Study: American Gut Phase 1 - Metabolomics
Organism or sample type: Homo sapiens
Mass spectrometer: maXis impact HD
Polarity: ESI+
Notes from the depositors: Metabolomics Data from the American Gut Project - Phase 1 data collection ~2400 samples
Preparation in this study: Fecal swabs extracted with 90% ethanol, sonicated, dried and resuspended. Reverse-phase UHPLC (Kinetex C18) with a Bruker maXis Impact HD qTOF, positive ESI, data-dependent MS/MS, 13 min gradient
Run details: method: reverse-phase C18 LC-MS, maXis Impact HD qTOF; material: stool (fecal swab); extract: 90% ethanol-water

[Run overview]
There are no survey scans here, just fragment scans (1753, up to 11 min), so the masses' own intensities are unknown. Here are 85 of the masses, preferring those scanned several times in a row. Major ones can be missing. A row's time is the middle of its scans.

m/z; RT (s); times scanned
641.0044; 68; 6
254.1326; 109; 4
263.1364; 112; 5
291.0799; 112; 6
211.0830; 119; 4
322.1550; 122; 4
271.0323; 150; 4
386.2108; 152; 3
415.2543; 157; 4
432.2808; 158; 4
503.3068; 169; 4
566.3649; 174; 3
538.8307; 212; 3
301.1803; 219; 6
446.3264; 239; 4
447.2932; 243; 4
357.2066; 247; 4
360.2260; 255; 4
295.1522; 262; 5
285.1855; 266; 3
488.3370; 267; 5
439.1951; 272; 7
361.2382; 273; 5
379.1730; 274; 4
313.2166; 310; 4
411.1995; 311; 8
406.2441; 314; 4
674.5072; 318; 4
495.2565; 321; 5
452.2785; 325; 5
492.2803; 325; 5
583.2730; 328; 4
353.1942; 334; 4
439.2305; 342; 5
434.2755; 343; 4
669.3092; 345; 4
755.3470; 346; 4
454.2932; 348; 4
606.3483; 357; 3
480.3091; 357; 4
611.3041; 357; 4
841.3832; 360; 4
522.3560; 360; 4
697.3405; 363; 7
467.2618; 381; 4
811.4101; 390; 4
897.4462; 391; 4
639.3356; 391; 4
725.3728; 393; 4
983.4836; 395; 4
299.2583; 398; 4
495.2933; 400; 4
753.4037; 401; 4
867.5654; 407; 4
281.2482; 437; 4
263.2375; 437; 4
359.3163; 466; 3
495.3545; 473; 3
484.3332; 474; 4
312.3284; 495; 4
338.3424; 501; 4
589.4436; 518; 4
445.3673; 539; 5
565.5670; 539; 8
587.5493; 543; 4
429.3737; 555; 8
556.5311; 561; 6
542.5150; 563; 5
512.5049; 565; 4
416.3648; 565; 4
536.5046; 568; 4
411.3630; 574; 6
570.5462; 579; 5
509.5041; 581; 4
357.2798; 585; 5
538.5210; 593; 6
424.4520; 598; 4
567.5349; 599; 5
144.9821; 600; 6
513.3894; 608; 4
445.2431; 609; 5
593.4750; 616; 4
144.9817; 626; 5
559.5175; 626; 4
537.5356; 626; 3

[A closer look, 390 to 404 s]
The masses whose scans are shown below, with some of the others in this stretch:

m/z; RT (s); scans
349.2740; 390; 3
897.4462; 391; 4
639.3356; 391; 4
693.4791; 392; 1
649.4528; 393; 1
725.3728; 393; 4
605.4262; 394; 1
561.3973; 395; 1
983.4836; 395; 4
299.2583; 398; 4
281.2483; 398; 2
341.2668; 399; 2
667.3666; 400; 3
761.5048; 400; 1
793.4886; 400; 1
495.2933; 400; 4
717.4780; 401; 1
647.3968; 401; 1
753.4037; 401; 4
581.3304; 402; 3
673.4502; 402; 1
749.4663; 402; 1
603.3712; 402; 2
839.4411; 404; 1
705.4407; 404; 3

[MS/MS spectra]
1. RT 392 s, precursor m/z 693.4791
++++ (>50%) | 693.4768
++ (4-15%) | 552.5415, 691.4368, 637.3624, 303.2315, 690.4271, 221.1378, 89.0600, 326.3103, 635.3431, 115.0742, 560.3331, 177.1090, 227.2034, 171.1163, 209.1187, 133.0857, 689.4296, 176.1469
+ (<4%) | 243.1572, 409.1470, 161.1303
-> Best ion formula, uncertain: C36H69O12+. This scan alone may not settle the call.

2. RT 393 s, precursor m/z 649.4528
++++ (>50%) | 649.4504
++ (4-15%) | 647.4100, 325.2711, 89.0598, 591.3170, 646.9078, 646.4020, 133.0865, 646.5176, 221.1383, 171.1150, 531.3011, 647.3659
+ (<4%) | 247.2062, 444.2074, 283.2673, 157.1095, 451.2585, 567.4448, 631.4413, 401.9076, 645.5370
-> Best ion formula, uncertain: C32H66NaO11+. This scan alone may not settle the call.

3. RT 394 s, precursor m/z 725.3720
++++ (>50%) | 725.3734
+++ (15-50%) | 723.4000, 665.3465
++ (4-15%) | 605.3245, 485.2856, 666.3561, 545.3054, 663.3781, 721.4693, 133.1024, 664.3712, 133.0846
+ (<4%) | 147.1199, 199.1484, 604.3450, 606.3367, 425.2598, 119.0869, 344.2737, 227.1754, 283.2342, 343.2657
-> Best ion formula, uncertain: C35H58NaO14+. This scan alone may not settle the call.

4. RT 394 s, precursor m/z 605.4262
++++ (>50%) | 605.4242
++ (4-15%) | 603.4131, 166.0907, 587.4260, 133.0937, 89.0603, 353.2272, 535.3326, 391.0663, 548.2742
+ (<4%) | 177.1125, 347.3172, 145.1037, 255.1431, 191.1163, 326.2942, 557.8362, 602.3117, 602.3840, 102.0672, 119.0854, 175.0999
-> Best ion formula, uncertain: C30H62NaO10+. This scan alone may not settle the call.

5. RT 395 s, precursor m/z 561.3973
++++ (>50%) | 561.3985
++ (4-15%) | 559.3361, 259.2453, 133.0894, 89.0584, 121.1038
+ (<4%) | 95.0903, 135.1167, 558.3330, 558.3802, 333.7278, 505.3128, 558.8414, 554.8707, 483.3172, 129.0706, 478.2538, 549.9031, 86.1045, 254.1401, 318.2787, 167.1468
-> Best ion formula, uncertain: C28H58NaO9+. This scan alone may not settle the call.

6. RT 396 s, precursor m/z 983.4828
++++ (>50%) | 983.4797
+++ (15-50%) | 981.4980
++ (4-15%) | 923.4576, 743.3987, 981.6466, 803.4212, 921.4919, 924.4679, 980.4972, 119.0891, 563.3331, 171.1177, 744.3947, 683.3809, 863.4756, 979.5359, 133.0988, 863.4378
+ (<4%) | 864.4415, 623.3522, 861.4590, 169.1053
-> The ion is C47H76NaO20+. This scan alone may not settle the call.
Peak formulas, by exact mass: 171.1177 C13H15+; 563.3331 C33H48NaO6+; 743.3987 C39H60NaO12+; 803.4212 C41H64NaO14+; 923.4576 C45H72NaO18+ (loss of C2H4O2); 983.4797 precursor

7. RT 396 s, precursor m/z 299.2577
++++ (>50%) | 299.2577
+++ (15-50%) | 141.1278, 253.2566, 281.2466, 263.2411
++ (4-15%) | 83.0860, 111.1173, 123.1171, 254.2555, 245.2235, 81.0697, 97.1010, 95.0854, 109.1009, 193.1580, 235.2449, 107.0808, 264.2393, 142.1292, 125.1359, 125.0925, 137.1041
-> C18H35O3+; most likely C18H34O3 as [M+H]+. No structure assigned.

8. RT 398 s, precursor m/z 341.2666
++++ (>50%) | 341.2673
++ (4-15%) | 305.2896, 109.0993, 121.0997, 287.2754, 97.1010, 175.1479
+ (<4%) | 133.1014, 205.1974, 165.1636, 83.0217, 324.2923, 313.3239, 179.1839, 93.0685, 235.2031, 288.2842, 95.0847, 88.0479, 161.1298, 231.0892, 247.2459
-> Best ion formula, uncertain: C20H37O4+. This scan alone may not settle the call.

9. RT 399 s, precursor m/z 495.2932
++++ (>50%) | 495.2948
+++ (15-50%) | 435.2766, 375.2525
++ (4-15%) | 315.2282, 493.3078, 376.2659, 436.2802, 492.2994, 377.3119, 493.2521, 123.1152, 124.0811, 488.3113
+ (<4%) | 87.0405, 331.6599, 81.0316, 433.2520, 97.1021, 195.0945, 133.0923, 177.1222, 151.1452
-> Best ion formula, uncertain: C25H44NaO8+.

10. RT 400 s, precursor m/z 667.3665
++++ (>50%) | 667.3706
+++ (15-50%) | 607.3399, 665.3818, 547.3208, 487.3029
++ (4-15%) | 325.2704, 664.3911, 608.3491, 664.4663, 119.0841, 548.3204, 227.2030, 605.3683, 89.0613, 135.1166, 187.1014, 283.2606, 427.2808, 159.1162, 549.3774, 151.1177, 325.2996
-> Losses from the precursor: C6H12O6 to 487.3029. Low-mass fragments fit 159.1162 C12H15+, 135.1166 C10H15+. Formula: undetermined. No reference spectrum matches.

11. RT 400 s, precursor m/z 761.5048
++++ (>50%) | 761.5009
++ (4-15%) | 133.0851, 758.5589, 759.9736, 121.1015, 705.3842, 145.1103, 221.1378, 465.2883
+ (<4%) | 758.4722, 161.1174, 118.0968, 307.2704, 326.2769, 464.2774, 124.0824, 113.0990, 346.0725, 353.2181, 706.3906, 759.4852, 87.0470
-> Best ion formula, uncertain: C40H73O13+. This scan alone may not settle the call.

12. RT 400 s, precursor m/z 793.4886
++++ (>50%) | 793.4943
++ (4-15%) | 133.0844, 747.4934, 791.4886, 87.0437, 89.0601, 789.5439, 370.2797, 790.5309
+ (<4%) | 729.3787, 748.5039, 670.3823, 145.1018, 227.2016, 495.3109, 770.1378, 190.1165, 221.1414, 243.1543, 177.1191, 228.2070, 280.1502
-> Best ion formula, uncertain: C38H74NaO15+. Another ion of the same compound would help confirm this.

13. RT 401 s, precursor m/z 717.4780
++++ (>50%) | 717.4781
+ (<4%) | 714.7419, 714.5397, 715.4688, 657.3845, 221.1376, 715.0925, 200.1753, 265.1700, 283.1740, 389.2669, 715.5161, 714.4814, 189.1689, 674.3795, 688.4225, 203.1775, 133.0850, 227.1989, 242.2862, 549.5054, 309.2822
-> Best ion formula, uncertain: C38H69O12+. This scan alone may not settle the call.

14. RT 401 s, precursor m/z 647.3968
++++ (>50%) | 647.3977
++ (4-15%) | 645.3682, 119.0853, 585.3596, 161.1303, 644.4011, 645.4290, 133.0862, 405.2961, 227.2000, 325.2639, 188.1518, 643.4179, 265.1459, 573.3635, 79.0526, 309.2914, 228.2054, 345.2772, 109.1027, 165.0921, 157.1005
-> Low-mass fragments fit 165.0921 C10H13O2+, 157.1005 C12H13+, 133.0862 C6H13O3+, 119.0853 C9H11+. Formula: undetermined. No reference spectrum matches.

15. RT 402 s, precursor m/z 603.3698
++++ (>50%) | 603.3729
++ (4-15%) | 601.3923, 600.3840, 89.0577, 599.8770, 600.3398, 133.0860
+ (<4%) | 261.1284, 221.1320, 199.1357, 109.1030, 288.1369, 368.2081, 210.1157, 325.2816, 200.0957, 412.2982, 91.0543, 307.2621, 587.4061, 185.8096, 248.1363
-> Best ion formula, uncertain: C29H56NaO11+. Another ion of the same compound would help confirm this.

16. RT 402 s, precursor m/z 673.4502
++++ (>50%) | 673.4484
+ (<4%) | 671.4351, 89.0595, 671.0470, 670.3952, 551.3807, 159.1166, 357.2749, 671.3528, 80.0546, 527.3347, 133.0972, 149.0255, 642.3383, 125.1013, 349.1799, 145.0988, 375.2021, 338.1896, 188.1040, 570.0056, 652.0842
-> Best ion formula, uncertain: C36H65O11+. This scan alone may not settle the call.

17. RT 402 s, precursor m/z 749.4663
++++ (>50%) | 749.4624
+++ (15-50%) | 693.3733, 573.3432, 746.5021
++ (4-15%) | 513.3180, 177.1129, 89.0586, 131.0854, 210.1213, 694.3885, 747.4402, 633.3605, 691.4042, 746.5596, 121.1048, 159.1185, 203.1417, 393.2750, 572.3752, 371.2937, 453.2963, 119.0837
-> The ion is C36H70NaO14+. Another ion of the same compound would help confirm this.

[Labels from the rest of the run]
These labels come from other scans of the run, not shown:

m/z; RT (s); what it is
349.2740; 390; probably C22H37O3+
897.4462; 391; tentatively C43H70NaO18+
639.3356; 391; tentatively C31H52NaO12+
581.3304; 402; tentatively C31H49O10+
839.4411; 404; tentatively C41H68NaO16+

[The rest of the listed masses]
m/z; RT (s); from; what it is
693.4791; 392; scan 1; tentatively C36H69O12+
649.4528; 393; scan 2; tentatively C32H66NaO11+
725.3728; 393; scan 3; tentatively C35H58NaO14+
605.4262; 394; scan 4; tentatively C30H62NaO10+
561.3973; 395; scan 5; tentatively C28H58NaO9+
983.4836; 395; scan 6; probably C47H76NaO20+
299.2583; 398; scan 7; probably C18H34O3 [M+H]+
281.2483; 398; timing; probably [M+H-H2O]+ of the molecule that gives 299.2583 (C18H34O3)
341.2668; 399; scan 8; tentatively C20H37O4+
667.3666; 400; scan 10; unlabelled
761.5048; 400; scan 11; tentatively C40H73O13+
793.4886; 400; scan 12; tentatively C38H74NaO15+, in a PEG-type series, so probably a contaminant
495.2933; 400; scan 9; tentatively C25H44NaO8+
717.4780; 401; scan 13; tentatively C38H69O12+
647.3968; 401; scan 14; unlabelled
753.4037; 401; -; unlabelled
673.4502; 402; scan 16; tentatively C36H65O11+
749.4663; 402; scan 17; probably C36H70NaO14+, in a PEG-type series, so probably a contaminant
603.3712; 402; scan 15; tentatively C29H56NaO11+
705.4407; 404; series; likely an ethoxylated polymer, in a series with steps of C2H4O

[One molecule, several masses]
- At 398 s, 2 masses probably come from one molecule, C18H34O3: 299.2583 [M+H]+ and 281.2483 [M+H-H2O]+.